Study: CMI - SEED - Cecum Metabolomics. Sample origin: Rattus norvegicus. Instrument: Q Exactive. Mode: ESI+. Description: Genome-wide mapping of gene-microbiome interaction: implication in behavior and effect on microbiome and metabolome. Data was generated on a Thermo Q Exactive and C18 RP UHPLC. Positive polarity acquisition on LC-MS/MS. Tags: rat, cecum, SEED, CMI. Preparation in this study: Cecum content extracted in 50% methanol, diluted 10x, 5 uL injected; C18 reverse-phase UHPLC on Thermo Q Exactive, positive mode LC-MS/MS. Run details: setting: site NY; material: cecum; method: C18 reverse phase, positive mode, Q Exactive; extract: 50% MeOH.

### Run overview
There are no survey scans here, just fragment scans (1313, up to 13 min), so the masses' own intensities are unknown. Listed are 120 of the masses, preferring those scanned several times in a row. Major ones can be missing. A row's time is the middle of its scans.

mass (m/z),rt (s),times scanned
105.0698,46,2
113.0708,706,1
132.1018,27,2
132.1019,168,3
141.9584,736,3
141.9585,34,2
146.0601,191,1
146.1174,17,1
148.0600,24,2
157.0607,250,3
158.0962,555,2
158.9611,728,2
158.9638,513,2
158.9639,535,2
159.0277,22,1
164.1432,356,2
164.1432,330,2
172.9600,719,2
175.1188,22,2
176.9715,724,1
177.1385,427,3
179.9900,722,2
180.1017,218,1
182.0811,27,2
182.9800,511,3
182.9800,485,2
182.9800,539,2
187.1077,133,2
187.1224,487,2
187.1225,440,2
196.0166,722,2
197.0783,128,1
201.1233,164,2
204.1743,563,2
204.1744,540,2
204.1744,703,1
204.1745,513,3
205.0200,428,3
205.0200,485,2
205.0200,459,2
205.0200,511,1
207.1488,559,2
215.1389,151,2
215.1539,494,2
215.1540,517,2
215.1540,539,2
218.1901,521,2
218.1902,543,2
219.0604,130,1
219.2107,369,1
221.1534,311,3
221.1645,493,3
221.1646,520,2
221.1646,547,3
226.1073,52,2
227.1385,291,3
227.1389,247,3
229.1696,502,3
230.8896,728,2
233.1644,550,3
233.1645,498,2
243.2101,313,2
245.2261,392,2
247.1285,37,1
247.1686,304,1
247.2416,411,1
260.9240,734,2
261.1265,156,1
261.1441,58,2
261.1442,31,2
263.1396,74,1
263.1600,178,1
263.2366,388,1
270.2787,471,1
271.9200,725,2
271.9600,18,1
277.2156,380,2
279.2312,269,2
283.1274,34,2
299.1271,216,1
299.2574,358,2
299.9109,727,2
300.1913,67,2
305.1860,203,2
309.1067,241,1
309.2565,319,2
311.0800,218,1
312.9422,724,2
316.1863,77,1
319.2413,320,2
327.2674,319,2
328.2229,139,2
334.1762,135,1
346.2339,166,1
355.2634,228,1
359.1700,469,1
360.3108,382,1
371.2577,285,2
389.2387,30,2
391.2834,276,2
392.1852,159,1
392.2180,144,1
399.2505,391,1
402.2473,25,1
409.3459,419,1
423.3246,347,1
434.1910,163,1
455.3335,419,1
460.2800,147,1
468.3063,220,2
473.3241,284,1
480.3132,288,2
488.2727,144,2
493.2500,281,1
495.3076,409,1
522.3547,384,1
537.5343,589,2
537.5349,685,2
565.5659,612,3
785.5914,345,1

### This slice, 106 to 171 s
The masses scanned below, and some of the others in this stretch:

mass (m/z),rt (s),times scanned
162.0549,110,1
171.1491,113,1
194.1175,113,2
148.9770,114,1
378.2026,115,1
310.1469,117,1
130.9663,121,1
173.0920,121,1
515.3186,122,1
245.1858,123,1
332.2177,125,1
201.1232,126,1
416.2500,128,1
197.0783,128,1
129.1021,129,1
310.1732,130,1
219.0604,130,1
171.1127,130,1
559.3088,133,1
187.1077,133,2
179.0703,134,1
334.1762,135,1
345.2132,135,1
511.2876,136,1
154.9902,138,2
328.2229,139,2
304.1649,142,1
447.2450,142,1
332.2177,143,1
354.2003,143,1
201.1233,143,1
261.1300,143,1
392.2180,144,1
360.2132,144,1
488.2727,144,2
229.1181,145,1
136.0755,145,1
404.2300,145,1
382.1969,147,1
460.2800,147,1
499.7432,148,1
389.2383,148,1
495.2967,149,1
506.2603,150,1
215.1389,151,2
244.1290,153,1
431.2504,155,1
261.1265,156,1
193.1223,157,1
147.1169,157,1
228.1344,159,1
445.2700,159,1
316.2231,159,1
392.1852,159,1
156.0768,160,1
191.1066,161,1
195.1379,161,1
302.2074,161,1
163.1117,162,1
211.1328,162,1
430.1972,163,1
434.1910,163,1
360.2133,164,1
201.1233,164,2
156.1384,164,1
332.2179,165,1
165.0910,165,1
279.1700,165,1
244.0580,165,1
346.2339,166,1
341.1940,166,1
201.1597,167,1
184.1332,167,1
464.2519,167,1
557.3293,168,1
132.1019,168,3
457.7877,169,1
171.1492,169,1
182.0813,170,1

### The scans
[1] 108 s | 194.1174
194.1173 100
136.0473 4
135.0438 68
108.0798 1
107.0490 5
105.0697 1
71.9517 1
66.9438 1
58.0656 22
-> [M]+ of C11H16NO2; best candidate, uncertain: (4-carboxyphenyl)methyl-trimethylazanium, C[N+](C)(C)Cc1ccc(C(=O)O)cc1. (p = 0.58).
Possible structures for C11H16NO2 [M]+ (probability): (4-carboxyphenyl)methyl-trimethylazanium, C[N+](C)(C)Cc1ccc(C(=O)O)cc1 58% | (3-carboxyphenyl)methyl-trimethylazanium, C[N+](C)(C)Cc1cccc(C(=O)O)c1 6% | other 36%

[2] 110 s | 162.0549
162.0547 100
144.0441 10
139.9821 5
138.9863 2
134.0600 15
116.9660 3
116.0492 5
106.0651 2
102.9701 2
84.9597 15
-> Fragments: 144.0441 C9H6NO+, 134.0600 C8H8NO+, 116.0492 C8H6N+, 106.0651 C7H8N+. Best ion formula, uncertain: C9H8NO2+. (p = 0.60).
Possible structures for C9H7NO2 [M+H]+ (probability): quinoline-2,6-diol, Oc1ccc2nc(O)ccc2c1 6% | Quinoline-4,8-diol, Oc1ccnc2c(O)cccc12 4% | 2,8-Quinolinediol, O=c1ccc2cccc(O)c2[nH]1 4% | 2,4-Quinolinediol, Oc1cc(O)c2ccccc2n1 4% | other 82%

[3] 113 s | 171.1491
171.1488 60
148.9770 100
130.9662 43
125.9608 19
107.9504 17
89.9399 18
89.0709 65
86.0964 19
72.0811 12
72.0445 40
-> Best ion formula, uncertain: C9H19N2O+.

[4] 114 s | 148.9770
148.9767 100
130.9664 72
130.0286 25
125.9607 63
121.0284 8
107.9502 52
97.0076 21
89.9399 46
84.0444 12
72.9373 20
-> Reads as inorganic or metal-containing ion. (p = 0.80)

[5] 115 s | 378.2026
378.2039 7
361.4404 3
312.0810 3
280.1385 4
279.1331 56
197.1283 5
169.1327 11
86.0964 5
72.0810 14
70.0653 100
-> Tentatively Val-Pro-Tyr, CC(C)C(N)C(=O)N1CCCC1C(=O)NC(Cc1ccc(O)cc1)C(=O)O or a related isomer (C19H27N3O5, [M+H]+). (p = 0.68) Likely class: Carboxylic acids and derivatives.

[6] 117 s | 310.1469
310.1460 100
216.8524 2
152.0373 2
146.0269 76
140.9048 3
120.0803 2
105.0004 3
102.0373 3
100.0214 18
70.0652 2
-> Best ion formula, uncertain: C16H24NO3S+. A better scan would help confirm this. (p = 0.70).
Possible structures for C16H23NO3S [M+H]+ (probability): CCC(C)(C)c1ccc(OCC2NC(C(=O)O)CS2)cc1 14% | Cc1ccc(C(C)(C)C)c(OCC2NC(C(=O)O)CS2)c1 3% | other 83%

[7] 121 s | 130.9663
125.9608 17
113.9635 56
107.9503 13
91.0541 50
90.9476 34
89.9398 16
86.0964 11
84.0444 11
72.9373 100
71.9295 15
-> Reads as inorganic or metal-containing ion. (p = 0.80)

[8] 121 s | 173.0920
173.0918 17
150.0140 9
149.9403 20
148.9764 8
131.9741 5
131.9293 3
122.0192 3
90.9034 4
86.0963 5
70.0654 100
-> The ion is C7H13N2O3+. (p = 0.98) Likely class: Carboxylic acids and derivatives. A better scan would help confirm this.

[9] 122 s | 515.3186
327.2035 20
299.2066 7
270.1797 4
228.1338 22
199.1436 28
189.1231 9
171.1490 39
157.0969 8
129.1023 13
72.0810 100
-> Fragments: 228.1338 C10H18N3O3+, 199.1436 C10H19N2O2+, 189.1231 C8H17N2O3+, 171.1490 C9H19N2O+, 129.1023 C6H13N2O+, 72.0810 C4H10N+. Ion C23H43N6O7+, likely [M+H]+ of C23H42N6O7; structure open. (p = 0.82). Likely class: Carboxylic acids and derivatives.
Possible structures for C23H42N6O7 [M+H]+ (probability): CC(NC(=O)C(NC(=O)C(C)NC(=O)CNC(=O)C(NC(=O)C(N)C(C)C)C(C)C)C(C)C)C(=O)O (in silico) 13% | other 87%

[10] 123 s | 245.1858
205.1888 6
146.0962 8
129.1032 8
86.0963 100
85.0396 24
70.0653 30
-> Ion C12H25N2O3+, likely [M+H]+ of C12H24N2O3; structure open. (p = 0.84).
Possible structures for C12H24N2O3 [M+H]+ (probability): H-Leu-Ile-OH, CCC(C)C(NC(=O)C(N)CC(C)C)C(=O)O 22% | H-Ile-Leu-OH, CCC(C)C(N)C(=O)NC(CC(C)C)C(=O)O 7% | Leucylleucine, CC(C)CC(N)C(=O)NC(CC(C)C)C(=O)O 4% | other 67%

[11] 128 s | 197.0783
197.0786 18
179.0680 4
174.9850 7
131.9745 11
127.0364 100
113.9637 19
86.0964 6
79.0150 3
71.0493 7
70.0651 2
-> Best ion formula, uncertain: C8H14NaO4+. (p = 0.72).
Possible structures for C8H14O4 [M+Na]+ (probability): 2-methylpropanoyl 2-methylpropaneperoxoate, CC(C)C(=O)OOC(=O)C(C)C 7% | butanoyl butaneperoxoate, CCCC(=O)OOC(=O)CCC 6% | 2-methylpropanoyl butaneperoxoate, CCCC(=O)OOC(=O)C(C)C 3% | other 84%

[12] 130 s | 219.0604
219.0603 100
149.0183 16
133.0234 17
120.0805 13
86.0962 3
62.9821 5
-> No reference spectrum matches. Formula: undetermined.

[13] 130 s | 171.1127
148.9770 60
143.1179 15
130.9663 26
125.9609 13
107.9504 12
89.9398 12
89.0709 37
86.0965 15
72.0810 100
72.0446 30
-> Assigned product ions: 143.1179 C7H15N2O+, 89.0709 C3H9N2O+, 86.0965 C5H12N+, 72.0810 C4H10N+, 72.0446 C3H6NO+. Ion C8H15N2O2+, likely [M+H]+ of C8H14N2O2; structure open. (p = 0.71).
Possible structures for C8H14N2O2 [M+H]+ (probability): 2-methyl-5-propan-2-yl-2,5-dihydropyrazine-3,6-diol, CC1N=C(O)C(C(C)C)N=C1O 9% | 3-(2-methylpropyl)piperazine-2,5-dione, CC(C)CC1NC(=O)CNC1=O 4% | other 87%

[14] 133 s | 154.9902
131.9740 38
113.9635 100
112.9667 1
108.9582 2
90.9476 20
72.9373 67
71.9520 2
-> Reads as inorganic or metal-containing ion. (p = 0.80)

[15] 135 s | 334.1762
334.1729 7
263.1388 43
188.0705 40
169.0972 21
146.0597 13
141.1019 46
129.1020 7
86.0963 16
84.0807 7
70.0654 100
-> [M+H]+ of C17H23N3O4; probably Ala-Pro-Phe, CC(N)C(=O)N1CCCC1C(=O)NC(Cc1ccccc1)C(=O)O or a near isomer. (p = 0.75) Likely class: Polypeptides.

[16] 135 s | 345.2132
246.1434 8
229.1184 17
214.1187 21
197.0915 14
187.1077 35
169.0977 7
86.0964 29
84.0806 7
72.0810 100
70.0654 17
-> Fragments: 187.1077 C8H15N2O3+, 86.0964 C5H12N+, 72.0810 C4H10N+. Ion C15H29N4O5+, likely [M+H]+ of C15H28N4O5; structure open. (p = 0.92).
Possible structures for C15H28N4O5 [M+H]+ (probability): Val-Asn-Ile, CCC(C)C(NC(=O)C(CC(N)=O)NC(=O)C(N)C(C)C)C(=O)O 19% | Val-Asn-Leu, CC(C)CC(NC(=O)C(CC(N)=O)NC(=O)C(N)C(C)C)C(=O)O 5% | other 76%

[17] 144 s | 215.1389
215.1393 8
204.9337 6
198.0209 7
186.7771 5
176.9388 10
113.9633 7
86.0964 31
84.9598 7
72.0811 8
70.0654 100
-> Ion C10H19N2O3+, likely [M+H]+ of C10H18N2O3; structure open. (p = 0.88). Likely class: Carboxylic acids and derivatives. A better scan would help confirm this.
Possible structures for C10H18N2O3 [M+H]+ (probability): H-Pro-Val-OH, CC(C)C(NC(=O)C1CCCN1)C(=O)O 10% | other 90%

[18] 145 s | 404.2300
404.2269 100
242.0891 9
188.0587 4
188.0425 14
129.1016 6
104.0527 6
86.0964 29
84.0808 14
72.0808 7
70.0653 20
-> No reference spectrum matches. Ranked ion formulas (unconfirmed): C23H31N3NaO2+, score 0.13. Low-mass fragments fit 86.0964 C5H12N+, 84.0808 C5H10N+, 72.0808 C4H10N+, 70.0653 C4H8N+.

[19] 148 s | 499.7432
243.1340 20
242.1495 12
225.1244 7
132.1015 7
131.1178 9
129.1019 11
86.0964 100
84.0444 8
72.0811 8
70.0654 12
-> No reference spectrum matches. Formula: undetermined. Low-mass fragments fit 131.1178 C6H15N2O+, 129.1019 C6H13N2O+, 86.0964 C5H12N+, 72.0811 C4H10N+, 70.0654 C4H8N+.

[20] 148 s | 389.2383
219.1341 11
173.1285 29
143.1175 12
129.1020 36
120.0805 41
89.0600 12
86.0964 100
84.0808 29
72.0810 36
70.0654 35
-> Ion C17H33N4O6+, likely [M+H]+ of C17H32N4O6; structure open. (p = 0.83)

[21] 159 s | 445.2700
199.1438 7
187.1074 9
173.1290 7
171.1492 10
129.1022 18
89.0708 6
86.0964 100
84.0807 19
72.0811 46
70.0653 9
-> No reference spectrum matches. Ranked ion formulas (unconfirmed): C25H37N2O5+, score 0.25. Low-mass fragments fit 171.1492 C9H19N2O+, 129.1022 C6H13N2O+, 86.0964 C5H12N+, 84.0807 C5H10N+, 72.0811 C4H10N+.

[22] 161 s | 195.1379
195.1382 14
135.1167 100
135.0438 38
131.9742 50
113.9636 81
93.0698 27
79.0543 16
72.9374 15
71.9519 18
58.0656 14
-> Ion C12H19O2+, likely [M+H]+ of C12H18O2; structure open.

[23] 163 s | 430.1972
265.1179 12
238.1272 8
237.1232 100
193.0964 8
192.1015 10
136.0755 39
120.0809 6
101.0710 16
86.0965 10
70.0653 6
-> Peaks explained: 237.1232 C12H17N2O3+, 136.0755 C8H10NO+. [M+H]+ of C22H27N3O6; probably Thr-Tyr-Phe, CC(O)C(N)C(=O)NC(Cc1ccc(O)cc1)C(=O)NC(Cc1ccccc1)C(=O)O or a near isomer. (p = 0.74)

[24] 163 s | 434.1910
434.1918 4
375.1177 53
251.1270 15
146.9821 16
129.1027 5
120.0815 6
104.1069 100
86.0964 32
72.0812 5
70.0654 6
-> A weak lead: LPC 9:1;O, C17H34NO8P, [M+Na]+. (p = 0.51)

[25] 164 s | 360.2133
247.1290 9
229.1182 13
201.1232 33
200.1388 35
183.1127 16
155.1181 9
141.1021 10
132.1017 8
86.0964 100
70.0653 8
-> Fragments: 200.1388 C9H18N3O2+, 86.0964 C5H12N+. Tentatively Leu-Asp-Ile, CCC(C)C(NC(=O)C(CC(=O)O)NC(=O)C(N)CC(C)C)C(=O)O or a related isomer (C16H29N3O6, [M+H]+). (p = 0.51).
Possible structures for C16H29N3O6 [M+H]+ (probability): Leu-Asp-Ile, CCC(C)C(NC(=O)C(CC(=O)O)NC(=O)C(N)CC(C)C)C(=O)O 10% | Ile-Asp-Ile, CCC(C)C(N)C(=O)NC(CC(=O)O)C(=O)NC(C(=O)O)C(C)CC 8% | Leu-Asp-Leu, CC(C)CC(N)C(=O)NC(CC(=O)O)C(=O)NC(CC(C)C)C(=O)O 6% | Ile-Asp-Leu, CCC(C)C(N)C(=O)NC(CC(=O)O)C(=O)NC(CC(C)C)C(=O)O 4% | other 72%

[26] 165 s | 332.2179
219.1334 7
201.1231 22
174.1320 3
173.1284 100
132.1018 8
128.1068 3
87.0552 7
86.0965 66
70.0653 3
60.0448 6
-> Ion C15H30N3O5+, likely [M+H]+ of C15H29N3O5; structure open. (p = 0.99). Likely class: Carboxylic acids and derivatives.
Possible structures for C15H29N3O5 [M+H]+ (probability): Ser-Ile-Ile, CCC(C)C(NC(=O)C(NC(=O)C(N)CO)C(C)CC)C(=O)O 16% | Ser-Ile-Leu, CCC(C)C(NC(=O)C(N)CO)C(=O)NC(CC(C)C)C(=O)O 10% | Ser-Leu-Leu, CC(C)CC(NC(=O)C(CC(C)C)NC(=O)C(N)CO)C(=O)O 4% | Ser-Leu-Ile, CCC(C)C(NC(=O)C(CC(C)C)NC(=O)C(N)CO)C(=O)O 4% | other 66%

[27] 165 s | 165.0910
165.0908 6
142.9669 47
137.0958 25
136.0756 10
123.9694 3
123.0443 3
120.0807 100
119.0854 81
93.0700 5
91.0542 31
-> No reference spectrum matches. Formula: undetermined. Neutral losses: CO to 137.0958, CH2O2 to 119.0854. Low-mass fragments fit 137.0958 C9H13O+, 136.0756 C8H10NO+, 120.0807 C8H10N+, 119.0854 C9H11+, 91.0542 C7H7+.

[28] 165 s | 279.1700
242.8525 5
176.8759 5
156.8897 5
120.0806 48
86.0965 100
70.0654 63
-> [M+H]+ of C15H22N2O3; probably H-Leu-Phe-OH, CC(C)CC(N)C(=O)NC(Cc1ccccc1)C(=O)O or a near isomer. (p = 0.71). Likely class: Carboxylic acids and derivatives.
Possible structures for C15H22N2O3 [M+H]+ (probability): H-Leu-Phe-OH, CC(C)CC(N)C(=O)NC(Cc1ccccc1)C(=O)O 50% | H-Ile-Phe, CCC(C)C(N)C(=O)NC(Cc1ccccc1)C(=O)O 6% | other 44%

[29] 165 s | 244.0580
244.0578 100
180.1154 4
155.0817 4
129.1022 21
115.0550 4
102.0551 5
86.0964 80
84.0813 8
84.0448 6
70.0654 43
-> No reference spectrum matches. Ranked ion formulas (unconfirmed): C6H15NO7P+, score 0.26. Low-mass fragments fit 102.0551 C4H8NO2+, 86.0964 C5H12N+, 84.0813 C5H10N+, 84.0448 C4H6NO+, 70.0654 C4H8N+.

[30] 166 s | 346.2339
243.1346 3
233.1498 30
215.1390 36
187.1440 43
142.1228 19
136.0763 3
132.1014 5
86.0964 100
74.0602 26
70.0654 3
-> Assigned product ions: 233.1498 C10H21N2O4+, 215.1390 C10H19N2O3+, 187.1440 C9H19N2O2+, 142.1228 C8H16NO+, 86.0964 C5H12N+, 74.0602 C3H8NO+. Ion C16H32N3O5+, likely [M+H]+ of C16H31N3O5; structure open. (p = 0.98). Likely class: Polypeptides.
Possible structures for C16H31N3O5 [M+H]+ (probability): Thr-Ile-Ile, CCC(C)C(NC(=O)C(NC(=O)C(N)C(C)O)C(C)CC)C(=O)O 13% | Thr-Ile-Leu, CCC(C)C(NC(=O)C(N)C(C)O)C(=O)NC(CC(C)C)C(=O)O 7% | Thr-Leu-Ile, CCC(C)C(NC(=O)C(CC(C)C)NC(=O)C(N)C(C)O)C(=O)O 5% | other 75%

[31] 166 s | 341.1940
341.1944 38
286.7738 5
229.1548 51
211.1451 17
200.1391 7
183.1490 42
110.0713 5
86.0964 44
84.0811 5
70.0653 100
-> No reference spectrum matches. Formula: undetermined. Low-mass fragments fit 86.0964 C5H12N+, 84.0811 C5H10N+, 70.0653 C4H8N+.

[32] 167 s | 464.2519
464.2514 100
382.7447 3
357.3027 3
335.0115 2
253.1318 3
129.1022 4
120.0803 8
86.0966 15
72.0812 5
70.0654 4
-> Ion C25H35N3NaO4+, likely [M+Na]+ of C25H35N3O4; structure open. (p = 0.89) Likely class: Phenols. Another ion of the same compound would help confirm this.

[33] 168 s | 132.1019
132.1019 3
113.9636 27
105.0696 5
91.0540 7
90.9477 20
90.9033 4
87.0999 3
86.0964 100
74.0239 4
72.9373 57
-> Ion C6H14NO2+, likely [M+H]+ of C6H13NO2; structure open.

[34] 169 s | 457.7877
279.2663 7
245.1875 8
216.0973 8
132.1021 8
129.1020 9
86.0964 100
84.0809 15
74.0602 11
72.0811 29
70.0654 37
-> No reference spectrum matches. Formula: undetermined. Low-mass fragments fit 86.0964 C5H12N+, 84.0809 C5H10N+, 74.0602 C3H8NO+, 72.0811 C4H10N+, 70.0654 C4H8N+.

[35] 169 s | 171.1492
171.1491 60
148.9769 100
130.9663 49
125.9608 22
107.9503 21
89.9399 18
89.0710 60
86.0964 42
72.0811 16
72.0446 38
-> Best ion formula, uncertain: C9H19N2O+. Some main peaks are unassigned, so the spectrum may be mixed.

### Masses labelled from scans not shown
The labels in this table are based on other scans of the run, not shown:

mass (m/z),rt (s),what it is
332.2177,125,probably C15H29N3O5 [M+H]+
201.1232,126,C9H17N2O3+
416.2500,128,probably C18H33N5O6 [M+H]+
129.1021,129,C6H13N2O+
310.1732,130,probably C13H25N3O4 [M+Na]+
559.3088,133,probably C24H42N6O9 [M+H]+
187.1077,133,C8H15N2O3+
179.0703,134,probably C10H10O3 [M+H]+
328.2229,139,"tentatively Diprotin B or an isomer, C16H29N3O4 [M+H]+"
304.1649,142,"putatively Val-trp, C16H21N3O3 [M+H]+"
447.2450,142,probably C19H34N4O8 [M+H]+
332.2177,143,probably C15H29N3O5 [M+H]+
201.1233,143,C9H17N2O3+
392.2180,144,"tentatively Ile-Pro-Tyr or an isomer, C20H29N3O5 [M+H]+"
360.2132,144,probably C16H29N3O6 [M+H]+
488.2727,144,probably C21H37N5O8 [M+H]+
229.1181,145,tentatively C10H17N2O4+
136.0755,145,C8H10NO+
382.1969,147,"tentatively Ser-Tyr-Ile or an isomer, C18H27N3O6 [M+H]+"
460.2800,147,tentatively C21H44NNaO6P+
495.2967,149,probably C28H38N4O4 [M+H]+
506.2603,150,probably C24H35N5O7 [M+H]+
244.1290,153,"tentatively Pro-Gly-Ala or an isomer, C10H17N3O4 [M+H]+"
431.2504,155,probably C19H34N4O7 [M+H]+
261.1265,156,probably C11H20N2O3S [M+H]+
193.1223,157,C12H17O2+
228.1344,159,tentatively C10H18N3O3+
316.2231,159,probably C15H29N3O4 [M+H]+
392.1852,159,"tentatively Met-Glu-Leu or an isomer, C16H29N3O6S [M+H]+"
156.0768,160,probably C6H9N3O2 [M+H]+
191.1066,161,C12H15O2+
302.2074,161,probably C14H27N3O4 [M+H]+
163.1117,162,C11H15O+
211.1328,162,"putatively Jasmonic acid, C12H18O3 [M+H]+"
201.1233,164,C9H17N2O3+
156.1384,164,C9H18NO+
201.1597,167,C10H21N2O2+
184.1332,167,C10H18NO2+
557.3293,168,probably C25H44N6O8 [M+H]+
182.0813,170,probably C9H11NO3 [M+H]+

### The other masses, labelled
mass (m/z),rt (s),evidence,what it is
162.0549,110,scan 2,tentatively C9H8NO2+
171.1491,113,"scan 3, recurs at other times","tentatively C9H19N2O+ (perhaps background, or a peak's tail)"
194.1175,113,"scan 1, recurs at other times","tentatively (4-carboxyphenyl)methyl-trimethylazanium, C11H16NO2 [M]+, usually a lab contaminant (perhaps background, or a peak's tail)"
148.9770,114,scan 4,probably an inorganic or metal-containing ion
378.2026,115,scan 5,"tentatively Val-Pro-Tyr or an isomer, C19H27N3O5 [M+H]+"
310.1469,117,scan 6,tentatively C16H24NO3S+
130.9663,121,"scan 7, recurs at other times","probably an inorganic or metal-containing ion (perhaps background, or a peak's tail)"
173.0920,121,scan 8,probably C7H13N2O3+
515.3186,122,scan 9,probably C23H42N6O7 [M+H]+
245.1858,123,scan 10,probably C12H24N2O3 [M+H]+
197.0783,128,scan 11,tentatively C8H14NaO4+
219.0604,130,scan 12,unassigned
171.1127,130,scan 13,probably C8H14N2O2 [M+H]+
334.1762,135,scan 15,"likely Ala-Pro-Phe or an isomer, C17H23N3O4 [M+H]+"
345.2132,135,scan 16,probably C15H28N4O5 [M+H]+
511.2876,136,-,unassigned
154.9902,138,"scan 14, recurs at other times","probably an inorganic or metal-containing ion (perhaps background, or a peak's tail)"
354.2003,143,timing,probably [M+Na]+ of the molecule that gives 332.2177 (C15H29N3O5)
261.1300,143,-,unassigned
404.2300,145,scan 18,unassigned
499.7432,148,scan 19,unassigned
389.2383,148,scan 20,probably C17H32N4O6 [M+H]+
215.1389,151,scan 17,probably C10H18N2O3 [M+H]+
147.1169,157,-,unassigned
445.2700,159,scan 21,unassigned
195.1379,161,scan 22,probably C12H18O2 [M+H]+
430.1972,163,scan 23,"likely Thr-Tyr-Phe or an isomer, C22H27N3O6 [M+H]+"
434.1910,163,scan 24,"tentatively LPC 9:1;O, C17H34NO8P [M+Na]+"
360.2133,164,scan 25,"tentatively Leu-Asp-Ile or an isomer, C16H29N3O6 [M+H]+"
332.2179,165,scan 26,probably C15H29N3O5 [M+H]+
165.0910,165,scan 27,unassigned
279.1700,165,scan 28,"likely H-Leu-Phe-OH or an isomer, C15H22N2O3 [M+H]+"
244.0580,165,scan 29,unassigned
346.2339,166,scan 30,probably C16H31N3O5 [M+H]+
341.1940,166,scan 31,unassigned
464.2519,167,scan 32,probably C25H35N3O4 [M+Na]+
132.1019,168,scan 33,probably C6H13NO2 [M+H]+
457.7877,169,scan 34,unassigned
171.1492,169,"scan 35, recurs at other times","tentatively C9H19N2O+ (the spectrum may be mixed) (perhaps background, or a peak's tail)"

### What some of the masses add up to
- At 143 s, 2 masses probably come from one molecule, C15H29N3O5: 332.2177 [M+H]+ and 354.2003 [M+Na]+.